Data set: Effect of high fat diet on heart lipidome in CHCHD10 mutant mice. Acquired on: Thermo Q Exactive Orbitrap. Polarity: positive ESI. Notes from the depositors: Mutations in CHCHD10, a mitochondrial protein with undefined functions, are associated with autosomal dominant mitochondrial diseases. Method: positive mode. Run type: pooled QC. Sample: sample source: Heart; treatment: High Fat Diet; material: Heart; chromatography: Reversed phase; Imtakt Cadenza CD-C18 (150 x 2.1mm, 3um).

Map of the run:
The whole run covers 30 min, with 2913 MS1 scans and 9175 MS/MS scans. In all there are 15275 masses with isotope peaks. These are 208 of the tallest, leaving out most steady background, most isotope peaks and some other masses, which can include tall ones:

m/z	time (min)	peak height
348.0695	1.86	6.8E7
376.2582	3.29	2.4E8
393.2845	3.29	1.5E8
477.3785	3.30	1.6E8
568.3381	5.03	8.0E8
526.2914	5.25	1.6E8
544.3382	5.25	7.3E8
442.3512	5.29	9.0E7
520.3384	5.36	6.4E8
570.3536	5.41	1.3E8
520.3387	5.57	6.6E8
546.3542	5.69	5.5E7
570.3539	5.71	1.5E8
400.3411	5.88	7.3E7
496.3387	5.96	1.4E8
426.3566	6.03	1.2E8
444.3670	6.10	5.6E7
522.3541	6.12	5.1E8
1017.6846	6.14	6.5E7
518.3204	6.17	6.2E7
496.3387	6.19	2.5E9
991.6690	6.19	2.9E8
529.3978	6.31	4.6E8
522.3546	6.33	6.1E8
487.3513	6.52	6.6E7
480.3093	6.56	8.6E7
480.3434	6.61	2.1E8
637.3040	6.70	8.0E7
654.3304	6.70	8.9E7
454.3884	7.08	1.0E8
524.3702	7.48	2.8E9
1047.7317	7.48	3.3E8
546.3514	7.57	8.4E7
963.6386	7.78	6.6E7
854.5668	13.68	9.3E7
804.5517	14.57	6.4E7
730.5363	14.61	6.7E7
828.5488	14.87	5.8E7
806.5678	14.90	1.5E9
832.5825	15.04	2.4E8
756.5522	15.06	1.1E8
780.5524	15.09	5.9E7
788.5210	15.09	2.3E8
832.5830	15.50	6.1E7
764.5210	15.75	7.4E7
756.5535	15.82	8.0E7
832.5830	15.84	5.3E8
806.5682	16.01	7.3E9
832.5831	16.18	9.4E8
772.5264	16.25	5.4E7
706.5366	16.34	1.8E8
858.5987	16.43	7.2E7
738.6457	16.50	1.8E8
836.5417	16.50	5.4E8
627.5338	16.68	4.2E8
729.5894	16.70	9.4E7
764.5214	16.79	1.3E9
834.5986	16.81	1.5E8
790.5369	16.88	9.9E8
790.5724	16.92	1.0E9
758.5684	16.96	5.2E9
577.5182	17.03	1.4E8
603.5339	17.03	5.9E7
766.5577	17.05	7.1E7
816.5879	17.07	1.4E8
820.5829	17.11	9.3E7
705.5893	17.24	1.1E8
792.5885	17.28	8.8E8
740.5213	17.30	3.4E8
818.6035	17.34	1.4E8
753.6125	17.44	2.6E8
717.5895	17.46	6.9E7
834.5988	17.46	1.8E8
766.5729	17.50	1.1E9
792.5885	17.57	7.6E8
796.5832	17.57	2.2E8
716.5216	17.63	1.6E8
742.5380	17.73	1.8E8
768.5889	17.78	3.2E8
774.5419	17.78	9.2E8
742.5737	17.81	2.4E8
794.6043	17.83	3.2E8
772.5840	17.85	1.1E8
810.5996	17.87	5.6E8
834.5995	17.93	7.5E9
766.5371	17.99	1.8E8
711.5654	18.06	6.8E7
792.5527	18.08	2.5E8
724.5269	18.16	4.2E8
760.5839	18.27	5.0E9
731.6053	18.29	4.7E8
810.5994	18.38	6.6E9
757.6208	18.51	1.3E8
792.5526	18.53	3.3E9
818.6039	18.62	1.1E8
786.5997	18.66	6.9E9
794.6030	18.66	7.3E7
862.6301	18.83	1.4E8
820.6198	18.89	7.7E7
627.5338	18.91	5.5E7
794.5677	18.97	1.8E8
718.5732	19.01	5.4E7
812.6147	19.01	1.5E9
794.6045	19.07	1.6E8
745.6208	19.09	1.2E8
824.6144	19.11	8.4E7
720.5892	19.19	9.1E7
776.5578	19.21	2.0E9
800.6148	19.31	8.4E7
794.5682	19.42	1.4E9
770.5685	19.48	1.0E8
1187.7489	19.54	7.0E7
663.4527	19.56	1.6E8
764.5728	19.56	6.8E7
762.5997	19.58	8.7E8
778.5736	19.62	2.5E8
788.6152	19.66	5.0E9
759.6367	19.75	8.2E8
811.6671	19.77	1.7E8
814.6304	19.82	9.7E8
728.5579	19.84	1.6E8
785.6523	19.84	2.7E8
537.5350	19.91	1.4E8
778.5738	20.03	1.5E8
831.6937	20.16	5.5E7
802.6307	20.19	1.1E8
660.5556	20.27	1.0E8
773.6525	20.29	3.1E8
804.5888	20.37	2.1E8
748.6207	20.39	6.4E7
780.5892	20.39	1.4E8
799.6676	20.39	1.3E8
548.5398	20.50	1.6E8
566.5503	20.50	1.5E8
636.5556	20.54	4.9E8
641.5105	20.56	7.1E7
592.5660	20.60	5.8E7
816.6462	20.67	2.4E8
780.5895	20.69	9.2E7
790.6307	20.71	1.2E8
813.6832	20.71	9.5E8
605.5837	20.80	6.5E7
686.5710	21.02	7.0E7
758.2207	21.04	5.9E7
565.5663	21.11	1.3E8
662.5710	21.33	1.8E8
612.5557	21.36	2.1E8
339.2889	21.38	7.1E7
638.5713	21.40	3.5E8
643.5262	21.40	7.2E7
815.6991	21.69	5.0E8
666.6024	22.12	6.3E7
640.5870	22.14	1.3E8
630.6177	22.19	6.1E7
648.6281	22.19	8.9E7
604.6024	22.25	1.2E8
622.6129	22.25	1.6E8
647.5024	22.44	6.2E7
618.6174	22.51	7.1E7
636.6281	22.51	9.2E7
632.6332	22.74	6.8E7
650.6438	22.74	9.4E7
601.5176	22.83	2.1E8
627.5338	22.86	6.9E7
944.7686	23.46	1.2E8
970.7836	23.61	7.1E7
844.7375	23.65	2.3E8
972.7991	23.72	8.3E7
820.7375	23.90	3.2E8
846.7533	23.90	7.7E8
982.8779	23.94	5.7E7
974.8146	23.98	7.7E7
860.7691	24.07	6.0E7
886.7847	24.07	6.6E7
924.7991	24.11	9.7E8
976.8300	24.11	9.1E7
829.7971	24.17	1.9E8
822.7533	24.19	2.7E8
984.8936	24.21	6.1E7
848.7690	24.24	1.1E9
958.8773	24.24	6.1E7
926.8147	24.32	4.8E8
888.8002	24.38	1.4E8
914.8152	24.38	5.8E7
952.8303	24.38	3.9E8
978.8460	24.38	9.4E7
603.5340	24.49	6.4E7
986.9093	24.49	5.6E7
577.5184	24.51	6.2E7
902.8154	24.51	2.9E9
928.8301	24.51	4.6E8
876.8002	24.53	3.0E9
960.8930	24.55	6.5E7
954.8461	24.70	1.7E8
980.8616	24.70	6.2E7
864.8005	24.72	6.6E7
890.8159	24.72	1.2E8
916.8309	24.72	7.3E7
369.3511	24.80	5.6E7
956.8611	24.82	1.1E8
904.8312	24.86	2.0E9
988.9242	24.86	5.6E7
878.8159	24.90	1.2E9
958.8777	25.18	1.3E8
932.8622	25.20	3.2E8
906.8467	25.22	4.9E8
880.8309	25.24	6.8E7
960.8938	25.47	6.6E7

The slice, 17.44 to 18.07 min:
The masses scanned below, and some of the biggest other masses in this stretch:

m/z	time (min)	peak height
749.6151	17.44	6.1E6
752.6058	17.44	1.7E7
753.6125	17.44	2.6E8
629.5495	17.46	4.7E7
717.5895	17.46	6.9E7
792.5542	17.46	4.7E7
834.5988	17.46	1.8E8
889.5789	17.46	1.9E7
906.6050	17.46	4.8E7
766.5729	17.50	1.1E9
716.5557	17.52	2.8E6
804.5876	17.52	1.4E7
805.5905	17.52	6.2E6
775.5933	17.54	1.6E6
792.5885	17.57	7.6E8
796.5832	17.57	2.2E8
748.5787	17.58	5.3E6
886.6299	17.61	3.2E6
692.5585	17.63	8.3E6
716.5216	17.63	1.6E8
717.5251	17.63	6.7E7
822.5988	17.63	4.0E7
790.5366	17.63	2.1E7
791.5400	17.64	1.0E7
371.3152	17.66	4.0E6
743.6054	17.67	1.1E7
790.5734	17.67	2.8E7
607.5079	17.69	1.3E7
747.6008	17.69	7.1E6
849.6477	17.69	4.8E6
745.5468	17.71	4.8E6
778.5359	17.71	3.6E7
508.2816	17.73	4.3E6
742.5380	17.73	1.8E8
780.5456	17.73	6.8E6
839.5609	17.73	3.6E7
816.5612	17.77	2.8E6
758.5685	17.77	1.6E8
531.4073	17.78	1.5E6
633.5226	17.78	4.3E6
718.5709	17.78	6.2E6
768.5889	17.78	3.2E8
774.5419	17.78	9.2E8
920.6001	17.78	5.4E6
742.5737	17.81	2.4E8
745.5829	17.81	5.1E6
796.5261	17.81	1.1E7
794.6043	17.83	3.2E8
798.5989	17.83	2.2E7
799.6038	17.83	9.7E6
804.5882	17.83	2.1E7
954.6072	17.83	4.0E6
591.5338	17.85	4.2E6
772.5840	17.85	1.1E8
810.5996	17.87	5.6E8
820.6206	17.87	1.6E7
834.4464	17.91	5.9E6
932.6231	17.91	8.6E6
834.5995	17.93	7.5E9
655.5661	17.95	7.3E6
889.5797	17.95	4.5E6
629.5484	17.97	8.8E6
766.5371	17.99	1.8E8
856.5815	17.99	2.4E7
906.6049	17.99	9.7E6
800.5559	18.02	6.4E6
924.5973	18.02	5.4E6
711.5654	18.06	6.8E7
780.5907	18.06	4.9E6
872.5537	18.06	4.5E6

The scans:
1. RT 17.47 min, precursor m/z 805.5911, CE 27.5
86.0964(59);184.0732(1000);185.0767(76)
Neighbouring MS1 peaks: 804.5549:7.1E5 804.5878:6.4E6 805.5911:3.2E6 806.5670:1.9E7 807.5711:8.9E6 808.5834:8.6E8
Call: Ion formula probably C47H83NO7P+.

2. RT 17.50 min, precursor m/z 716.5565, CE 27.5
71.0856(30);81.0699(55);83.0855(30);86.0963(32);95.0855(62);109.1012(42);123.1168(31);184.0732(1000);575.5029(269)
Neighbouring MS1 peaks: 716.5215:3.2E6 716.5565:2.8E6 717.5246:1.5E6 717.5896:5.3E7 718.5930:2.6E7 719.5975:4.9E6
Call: C40H79NO7P+; most likely C40H78NO7P as [M+H]+. No structure assigned. Class: Glycerophospholipids. This scan alone may not settle the call. The spectrum may be mixed.
Fragment ions:
  575.5029 = C37H67O4+
  109.1012 = C8H13+
  95.0855 = C7H11+
  81.0699 = C6H9+

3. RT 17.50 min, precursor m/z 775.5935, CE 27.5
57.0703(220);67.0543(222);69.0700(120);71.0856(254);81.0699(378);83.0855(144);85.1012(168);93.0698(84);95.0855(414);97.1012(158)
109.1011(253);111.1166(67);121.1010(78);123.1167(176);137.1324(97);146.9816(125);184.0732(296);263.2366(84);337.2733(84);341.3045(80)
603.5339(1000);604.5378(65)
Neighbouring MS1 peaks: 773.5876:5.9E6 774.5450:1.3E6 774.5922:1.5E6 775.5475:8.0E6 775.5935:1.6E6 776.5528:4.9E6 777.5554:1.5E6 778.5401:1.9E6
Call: Ion formula probably C42H84N2O8P+. The spectrum may be mixed.
Fragment ions:
  603.5339 = C39H71O4+
  341.3045 = C21H41O3+
  337.2733 = C21H37O3+
  263.2366 = C18H31O+
  137.1324 = C10H17+
  123.1167 = C9H15+
  121.1010 = C9H13+
  111.1166 = C8H15+
  109.1011 = C8H13+
  97.1012 = C7H13+
  95.0855 = C7H11+
  93.0698 = C7H9+
  85.1012 = C6H13+
  83.0855 = C6H11+
  81.0699 = C6H9+
  71.0856 = C5H11+
  69.0700 = C5H9+
  67.0543 = C5H7+
  57.0703 = C4H9+

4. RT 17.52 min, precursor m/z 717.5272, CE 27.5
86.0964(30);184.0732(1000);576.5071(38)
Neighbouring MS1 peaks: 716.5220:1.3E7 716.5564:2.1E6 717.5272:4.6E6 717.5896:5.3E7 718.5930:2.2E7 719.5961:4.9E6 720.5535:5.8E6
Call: Probably PE 34:2, C39H74NO8P, as [M+H]+. What was isolated is the M+1 isotope of that ion. The spectrum may be mixed.

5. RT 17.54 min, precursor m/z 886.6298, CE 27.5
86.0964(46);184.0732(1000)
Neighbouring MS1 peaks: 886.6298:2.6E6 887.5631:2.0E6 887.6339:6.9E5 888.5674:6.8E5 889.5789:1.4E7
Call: C52H89NO8P+; most likely C52H88NO8P as [M+H]+. No structure assigned.
Fragment ions:
  86.0964 = C5H12N+

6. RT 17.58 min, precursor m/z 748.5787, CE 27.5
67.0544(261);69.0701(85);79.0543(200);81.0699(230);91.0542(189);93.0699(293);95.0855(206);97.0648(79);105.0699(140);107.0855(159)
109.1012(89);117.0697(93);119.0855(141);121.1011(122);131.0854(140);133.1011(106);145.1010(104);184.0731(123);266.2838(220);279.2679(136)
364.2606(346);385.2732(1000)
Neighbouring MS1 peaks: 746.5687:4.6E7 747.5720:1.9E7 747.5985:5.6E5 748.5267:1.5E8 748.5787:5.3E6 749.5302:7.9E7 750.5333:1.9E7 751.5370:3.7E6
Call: Small ions: 145.1010 C11H13+, 133.1011 C10H13+, 131.0854 C10H11+, 121.1011 C9H13+, 119.0855 C9H11+, 117.0697 C9H9+, 109.1012 C8H13+, 107.0855 C8H11+, 105.0699 C8H9+, 97.0648 C6H9O+, 95.0855 C7H11+, 93.0699 C7H9+, 91.0542 C7H7+, 81.0699 C6H9+, 79.0543 C6H7+, 69.0701 C5H9+, 67.0544 C5H7+. The spectrum may be mixed.

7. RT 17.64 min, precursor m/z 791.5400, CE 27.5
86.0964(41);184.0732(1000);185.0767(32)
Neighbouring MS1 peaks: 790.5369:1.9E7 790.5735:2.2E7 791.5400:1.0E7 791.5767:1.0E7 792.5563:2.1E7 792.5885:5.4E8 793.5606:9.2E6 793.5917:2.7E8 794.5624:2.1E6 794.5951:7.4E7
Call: Ion formula probably C45H77NO8P+. The spectrum may be mixed.

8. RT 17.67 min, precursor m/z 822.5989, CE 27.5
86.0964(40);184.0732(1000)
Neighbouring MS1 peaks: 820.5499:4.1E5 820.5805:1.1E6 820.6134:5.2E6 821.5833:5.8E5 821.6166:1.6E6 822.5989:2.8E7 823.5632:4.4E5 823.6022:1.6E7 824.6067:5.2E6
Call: C47H85NO8P+; most likely C47H84NO8P as [M+H]+. No structure assigned.
Fragment ions:
  86.0964 = C5H12N+

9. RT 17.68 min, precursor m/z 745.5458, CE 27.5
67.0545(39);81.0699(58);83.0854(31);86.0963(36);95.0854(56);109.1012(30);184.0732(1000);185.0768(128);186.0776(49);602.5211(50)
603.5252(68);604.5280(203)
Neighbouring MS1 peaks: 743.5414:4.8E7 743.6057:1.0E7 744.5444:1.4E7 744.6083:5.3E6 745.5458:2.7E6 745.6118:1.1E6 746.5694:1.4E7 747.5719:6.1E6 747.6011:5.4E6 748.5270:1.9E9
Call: Neutral losses: C2H8NO4P to 604.5280. Small ions: 95.0854 C7H11+, 81.0699 C6H9+. Candidate ion formulas, none certain: C40H78N2O8P+, score 0.15.

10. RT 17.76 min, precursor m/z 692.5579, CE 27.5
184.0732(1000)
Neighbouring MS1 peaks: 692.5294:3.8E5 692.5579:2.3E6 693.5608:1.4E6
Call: [M+H]+ of PC O-30:0, C38H78NO7P.

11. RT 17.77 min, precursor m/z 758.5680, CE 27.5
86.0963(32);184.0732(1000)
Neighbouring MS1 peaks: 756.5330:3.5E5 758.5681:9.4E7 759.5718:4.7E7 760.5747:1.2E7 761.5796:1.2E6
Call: [M+H]+ of PC 34:2, C42H80NO8P.

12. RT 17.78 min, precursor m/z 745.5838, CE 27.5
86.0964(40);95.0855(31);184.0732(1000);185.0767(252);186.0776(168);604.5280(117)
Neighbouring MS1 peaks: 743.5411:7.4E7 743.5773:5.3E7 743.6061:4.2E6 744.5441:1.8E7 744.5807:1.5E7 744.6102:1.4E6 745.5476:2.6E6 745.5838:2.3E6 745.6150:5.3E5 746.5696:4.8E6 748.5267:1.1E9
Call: C41H82N2O7P+; most likely C41H81N2O7P as [M+H]+. No structure assigned. This scan alone may not settle the call. The spectrum may be mixed.
Fragment ions:
  604.5280 = C38H70NO4+

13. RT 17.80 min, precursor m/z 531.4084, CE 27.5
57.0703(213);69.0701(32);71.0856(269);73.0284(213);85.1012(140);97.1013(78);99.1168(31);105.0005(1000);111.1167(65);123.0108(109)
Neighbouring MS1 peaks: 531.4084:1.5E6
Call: Likely CCCCCCCCCCCCOC(=O)CCSCCC(=O)OCCCCCCC(O)CCCCC or a close isomer (C30H58O5S, [M+H]+). Class: Carboxylic acids and derivatives.
Fragment ions:
  123.0108 = C3H7O3S+
  111.1167 = C8H15+
  105.0005 = C3H5O2S+
  97.1013 = C7H13+
  85.1012 = C6H13+
  73.0284 = C3H5O2+
  71.0856 = C5H11+
  57.0703 = C4H9+

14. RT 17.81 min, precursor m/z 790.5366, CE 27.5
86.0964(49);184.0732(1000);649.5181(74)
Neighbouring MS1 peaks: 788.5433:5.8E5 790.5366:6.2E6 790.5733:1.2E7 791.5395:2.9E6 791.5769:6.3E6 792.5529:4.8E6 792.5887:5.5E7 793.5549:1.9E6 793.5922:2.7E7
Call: Composition C45H77NO8P+; not identified further. Class: Glycerophospholipids.
Fragment ions:
  649.5181 = C43H69O4+
  86.0964 = C5H12N+

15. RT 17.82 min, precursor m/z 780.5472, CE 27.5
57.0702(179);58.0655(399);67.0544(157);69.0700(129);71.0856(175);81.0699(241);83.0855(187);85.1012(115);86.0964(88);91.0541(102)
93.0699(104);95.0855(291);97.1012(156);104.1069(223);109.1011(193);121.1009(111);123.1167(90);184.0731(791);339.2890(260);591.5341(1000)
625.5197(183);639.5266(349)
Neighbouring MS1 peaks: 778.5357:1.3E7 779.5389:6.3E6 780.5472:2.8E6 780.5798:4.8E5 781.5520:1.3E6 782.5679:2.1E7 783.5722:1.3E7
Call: Neutral losses: C2H8NO4P to 639.5266. Small ions: 123.1167 C9H15+, 121.1009 C9H13+, 109.1011 C8H13+, 104.1069 C5H14NO+, 97.1012 C7H13+, 95.0855 C7H11+, 93.0699 C7H9+, 91.0541 C7H7+, 86.0964 C5H12N+, 85.1012 C6H13+, 83.0855 C6H11+, 81.0699 C6H9+, 71.0856 C5H11+, 69.0700 C5H9+, 67.0544 C5H7+, 58.0655 C3H8N+, 57.0702 C4H9+.

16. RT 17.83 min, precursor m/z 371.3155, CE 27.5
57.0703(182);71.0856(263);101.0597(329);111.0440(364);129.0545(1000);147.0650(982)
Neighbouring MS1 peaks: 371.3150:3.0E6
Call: C22H42O4, seen as [M+H]+. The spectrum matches Di(2-ethylhexyl) adipate, CCCCC(CC)COC(=O)CCCCC(=O)OCC(CC)CCCC (MSI level 2). A positional isomer or stereoisomer could give the same spectrum. Class: Fatty Acyls.
Fragment ions:
  147.0650 = C6H11O4+
  129.0545 = C6H9O3+
  111.0440 = C6H7O2+
  101.0597 = C5H9O2+
  71.0856 = C5H11+
  57.0703 = C4H9+ (*CCCC)

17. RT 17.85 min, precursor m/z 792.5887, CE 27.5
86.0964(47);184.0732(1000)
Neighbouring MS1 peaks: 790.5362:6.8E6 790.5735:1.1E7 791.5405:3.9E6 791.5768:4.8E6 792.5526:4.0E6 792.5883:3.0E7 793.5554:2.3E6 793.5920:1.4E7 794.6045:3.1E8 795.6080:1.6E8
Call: ether phosphatidylcholine; PC O-38:6; C46H82NO7P; [M+H]+.
Fragment ions:
  86.0964 = C5H12N+

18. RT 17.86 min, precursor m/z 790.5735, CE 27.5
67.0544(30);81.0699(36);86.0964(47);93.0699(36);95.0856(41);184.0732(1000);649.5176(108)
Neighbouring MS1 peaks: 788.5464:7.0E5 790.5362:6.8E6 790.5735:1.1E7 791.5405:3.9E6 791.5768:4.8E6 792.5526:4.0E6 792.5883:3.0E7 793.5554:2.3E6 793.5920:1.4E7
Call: Composition C44H82NNaO7P+; not identified further. Class: Glycerophospholipids. This ion alone may not settle the call.
Fragment ions:
  95.0856 = C7H11+
  86.0964 = C5H12N+

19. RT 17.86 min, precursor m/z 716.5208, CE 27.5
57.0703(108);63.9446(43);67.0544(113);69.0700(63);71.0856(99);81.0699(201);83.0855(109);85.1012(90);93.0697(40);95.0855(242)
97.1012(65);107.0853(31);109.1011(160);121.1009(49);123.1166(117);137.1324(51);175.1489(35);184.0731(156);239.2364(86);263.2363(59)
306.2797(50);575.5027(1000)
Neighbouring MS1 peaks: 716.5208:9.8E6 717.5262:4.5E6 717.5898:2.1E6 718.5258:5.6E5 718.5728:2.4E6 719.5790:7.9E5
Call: Composition C39H75NO8P+; not identified further. Class: Glycerophospholipids.
Fragment ions:
  575.5027 = C37H67O4+
  306.2797 = C20H36NO+
  263.2363 = C18H31O+
  239.2364 = C16H31O+
  137.1324 = C10H17+
  123.1166 = C9H15+
  121.1009 = C9H13+
  109.1011 = C8H13+
  97.1012 = C7H13+
  95.0855 = C7H11+
  93.0697 = C7H9+
  85.1012 = C6H13+
  83.0855 = C6H11+
  81.0699 = C6H9+
  71.0856 = C5H11+
  69.0700 = C5H9+
  67.0544 = C5H7+
  57.0703 = C4H9+

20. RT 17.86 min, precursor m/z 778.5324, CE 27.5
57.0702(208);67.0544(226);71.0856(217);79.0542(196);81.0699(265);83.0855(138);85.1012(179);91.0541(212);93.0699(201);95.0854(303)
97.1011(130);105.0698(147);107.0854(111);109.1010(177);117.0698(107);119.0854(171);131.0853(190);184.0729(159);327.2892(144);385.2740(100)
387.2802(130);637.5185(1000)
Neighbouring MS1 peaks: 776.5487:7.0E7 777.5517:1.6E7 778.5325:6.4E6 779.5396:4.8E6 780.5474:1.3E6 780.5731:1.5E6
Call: Composition C44H77NO8P+; not identified further. Class: Glycerophospholipids.
Fragment ions:
  637.5185 = C42H69O4+
  385.2740 = C25H37O3+
  327.2892 = C20H39O3+
  131.0853 = C10H11+
  119.0854 = C9H11+
  117.0698 = C9H9+
  109.1010 = C8H13+
  107.0854 = C8H11+
  105.0698 = C8H9+
  97.1011 = C7H13+
  95.0854 = C7H11+
  93.0699 = C7H9+
  91.0541 = C7H7+
  85.1012 = C6H13+
  83.0855 = C6H11+
  81.0699 = C6H9+
  79.0542 = C6H7+
  71.0856 = C5H11+
  67.0544 = C5H7+
  57.0702 = C4H9+

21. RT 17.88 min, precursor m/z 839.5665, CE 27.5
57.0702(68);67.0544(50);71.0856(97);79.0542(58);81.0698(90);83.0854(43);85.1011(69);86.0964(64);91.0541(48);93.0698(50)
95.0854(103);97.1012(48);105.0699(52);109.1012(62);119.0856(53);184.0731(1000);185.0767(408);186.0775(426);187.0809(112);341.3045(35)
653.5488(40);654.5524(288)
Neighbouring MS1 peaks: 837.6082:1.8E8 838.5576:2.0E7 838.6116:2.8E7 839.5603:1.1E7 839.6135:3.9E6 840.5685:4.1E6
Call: Small ions: 119.0856 C9H11+, 109.1012 C8H13+, 105.0699 C8H9+, 95.0854 C7H11+, 93.0698 C7H9+, 86.0964 C5H12N+, 85.1011 C6H13+, 81.0698 C6H9+, 79.0542 C6H7+, 71.0856 C5H11+, 67.0544 C5H7+, 57.0702 C4H9+.

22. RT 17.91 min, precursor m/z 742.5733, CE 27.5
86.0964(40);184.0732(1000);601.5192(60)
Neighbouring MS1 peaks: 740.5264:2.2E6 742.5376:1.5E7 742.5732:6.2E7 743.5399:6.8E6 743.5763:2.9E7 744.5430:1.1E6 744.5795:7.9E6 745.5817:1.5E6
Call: Level 3: PC O-34:3 | C42H80NO7P | [M+H]+. Sum composition; the individual chains are not resolved.
Fragment ions:
  601.5192 = C39H69O4+

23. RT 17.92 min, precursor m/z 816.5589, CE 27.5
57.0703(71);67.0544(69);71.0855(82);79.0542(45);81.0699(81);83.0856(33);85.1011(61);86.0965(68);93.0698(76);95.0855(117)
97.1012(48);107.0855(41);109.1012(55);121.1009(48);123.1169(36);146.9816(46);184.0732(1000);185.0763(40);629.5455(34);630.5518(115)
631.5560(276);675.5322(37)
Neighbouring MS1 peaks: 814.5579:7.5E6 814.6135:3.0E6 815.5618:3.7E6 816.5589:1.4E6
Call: Small ions: 109.1012 C8H13+, 95.0855 C7H11+, 93.0698 C7H9+, 86.0965 C5H12N+, 85.1011 C6H13+, 81.0699 C6H9+, 71.0855 C5H11+, 67.0544 C5H7+, 57.0703 C4H9+.

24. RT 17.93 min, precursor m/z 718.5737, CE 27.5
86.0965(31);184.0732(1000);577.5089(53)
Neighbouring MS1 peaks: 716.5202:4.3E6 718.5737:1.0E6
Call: Level 3: PC O-32:1 | C40H80NO7P | [M+H]+.

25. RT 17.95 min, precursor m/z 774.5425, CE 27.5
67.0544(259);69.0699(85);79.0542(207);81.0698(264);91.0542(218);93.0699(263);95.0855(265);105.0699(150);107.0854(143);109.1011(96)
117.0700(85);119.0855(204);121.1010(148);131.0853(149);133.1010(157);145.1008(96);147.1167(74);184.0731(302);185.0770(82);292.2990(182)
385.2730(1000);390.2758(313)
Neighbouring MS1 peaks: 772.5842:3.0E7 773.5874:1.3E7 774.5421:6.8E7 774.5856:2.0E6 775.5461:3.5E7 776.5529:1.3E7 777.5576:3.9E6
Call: Composition C45H77NO7P+; not identified further. Class: Glycerophospholipids.
Fragment ions:
  390.2758 = C20H41NO4P+
  385.2730 = C25H37O3+
  292.2990 = C20H38N+
  147.1167 = C11H15+
  145.1008 = C11H13+
  133.1010 = C10H13+
  131.0853 = C10H11+
  121.1010 = C9H13+
  119.0855 = C9H11+
  117.0700 = C9H9+
  109.1011 = C8H13+
  107.0854 = C8H11+
  105.0699 = C8H9+
  95.0855 = C7H11+
  93.0699 = C7H9+
  91.0542 = C7H7+
  81.0698 = C6H9+
  79.0542 = C6H7+
  69.0699 = C5H9+
  67.0544 = C5H7+

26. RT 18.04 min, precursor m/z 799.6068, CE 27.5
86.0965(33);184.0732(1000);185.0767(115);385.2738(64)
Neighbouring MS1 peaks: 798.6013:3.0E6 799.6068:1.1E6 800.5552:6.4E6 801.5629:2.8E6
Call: Ion formula probably C45H85NO8P+.

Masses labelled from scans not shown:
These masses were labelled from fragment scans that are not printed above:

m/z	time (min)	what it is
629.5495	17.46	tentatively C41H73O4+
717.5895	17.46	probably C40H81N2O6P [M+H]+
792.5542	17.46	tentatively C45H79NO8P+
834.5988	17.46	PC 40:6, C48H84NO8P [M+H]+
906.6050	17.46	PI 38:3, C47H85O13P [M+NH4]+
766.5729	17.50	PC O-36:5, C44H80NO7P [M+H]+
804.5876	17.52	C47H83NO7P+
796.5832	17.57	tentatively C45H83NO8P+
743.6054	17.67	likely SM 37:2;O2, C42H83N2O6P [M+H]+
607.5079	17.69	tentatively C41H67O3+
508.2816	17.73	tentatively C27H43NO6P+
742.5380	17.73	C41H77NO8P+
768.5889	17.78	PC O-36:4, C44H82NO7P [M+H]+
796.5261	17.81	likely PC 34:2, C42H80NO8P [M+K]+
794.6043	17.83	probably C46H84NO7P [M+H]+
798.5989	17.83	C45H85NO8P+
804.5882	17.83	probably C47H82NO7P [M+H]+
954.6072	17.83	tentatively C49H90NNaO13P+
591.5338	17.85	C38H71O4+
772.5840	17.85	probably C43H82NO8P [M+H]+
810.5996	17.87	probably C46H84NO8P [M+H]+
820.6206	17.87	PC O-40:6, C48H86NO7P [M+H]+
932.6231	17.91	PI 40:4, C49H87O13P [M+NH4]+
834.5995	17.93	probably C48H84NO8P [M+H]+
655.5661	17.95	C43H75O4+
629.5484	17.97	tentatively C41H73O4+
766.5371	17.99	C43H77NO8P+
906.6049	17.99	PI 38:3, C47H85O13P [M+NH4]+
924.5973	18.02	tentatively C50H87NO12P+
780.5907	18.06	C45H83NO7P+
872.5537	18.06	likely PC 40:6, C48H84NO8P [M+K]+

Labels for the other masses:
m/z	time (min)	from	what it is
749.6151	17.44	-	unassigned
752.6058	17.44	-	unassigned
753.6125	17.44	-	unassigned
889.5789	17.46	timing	probably [M+H]+ of the molecule that gives 906.6050 (PI 38:3)
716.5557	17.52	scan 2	probably C40H78NO7P [M+H]+ (the spectrum may be mixed)
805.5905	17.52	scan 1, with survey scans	probably an isotope peak of 804.5876
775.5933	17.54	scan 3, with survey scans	probably an isotope peak of 774.5899, and not the ion that its scan alone suggests
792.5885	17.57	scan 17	PC O-38:6, C46H82NO7P [M+H]+
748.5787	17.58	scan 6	unassigned
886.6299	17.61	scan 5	probably C52H88NO8P [M+H]+
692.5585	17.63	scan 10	PC O-30:0, C38H78NO7P [M+H]+
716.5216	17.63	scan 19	C39H75NO8P+
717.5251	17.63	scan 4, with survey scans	probably an isotope peak of 716.5216
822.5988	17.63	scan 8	probably C47H84NO8P [M+H]+
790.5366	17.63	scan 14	C45H77NO8P+
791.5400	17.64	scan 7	perhaps an isotope peak of C45H77NO8P+
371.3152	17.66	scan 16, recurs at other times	putatively Di(2-ethylhexyl) adipate, C22H42O4 [M+H]+, usually a lab contaminant (perhaps background, or a peak's tail)
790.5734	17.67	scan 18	probably C44H82NNaO7P+
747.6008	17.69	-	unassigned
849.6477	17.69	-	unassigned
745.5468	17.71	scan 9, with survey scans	probably an isotope peak of 742.5380
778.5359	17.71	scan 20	C44H77NO8P+
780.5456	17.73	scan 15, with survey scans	probably an isotope peak of 778.5359
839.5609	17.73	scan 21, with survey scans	probably an isotope peak of 838.5577
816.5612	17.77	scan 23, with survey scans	probably an isotope peak of 814.5579
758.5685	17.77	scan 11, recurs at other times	PC 34:2, C42H80NO8P [M+H]+ (perhaps background, or a peak's tail)
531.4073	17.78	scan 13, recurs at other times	likely CCCCCCCCCCCCOC(=O)CCSCCC(=O)OCCCCCCC(O)CCCCC or an isomer, C30H58O5S [M+H]+, usually a lab contaminant (perhaps background, or a peak's tail)
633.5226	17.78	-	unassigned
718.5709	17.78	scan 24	PC O-32:1, C40H80NO7P [M+H]+
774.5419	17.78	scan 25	C45H77NO7P+
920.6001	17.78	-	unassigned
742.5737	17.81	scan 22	PC O-34:3, C42H80NO7P [M+H]+
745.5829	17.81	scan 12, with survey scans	probably an isotope peak of 742.5737, and not the ion that its scan alone suggests
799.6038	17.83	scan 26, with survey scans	probably an isotope peak of 798.5989
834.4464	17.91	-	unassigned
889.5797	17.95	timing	probably [M+H]+ of the molecule that gives 906.6049 (PI 38:3)
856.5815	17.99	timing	probably [M+Na]+ of the molecule that gives 834.5995 (C48H84NO8P)
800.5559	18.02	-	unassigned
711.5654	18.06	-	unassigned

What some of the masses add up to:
- At 17.46 min, 2 masses probably come from one molecule, PI 38:3 (C47H85O13P): 906.6050 [M+NH4]+ and 889.5789 [M+H]+.
- At 17.93 min, 2 masses probably come from one molecule, C48H84NO8P: 834.5995 [M+H]+ and 856.5815 [M+Na]+.
- At 17.99 min, 2 masses probably come from one molecule, PI 38:3 (C47H85O13P): 906.6049 [M+NH4]+ and 889.5797 [M+H]+.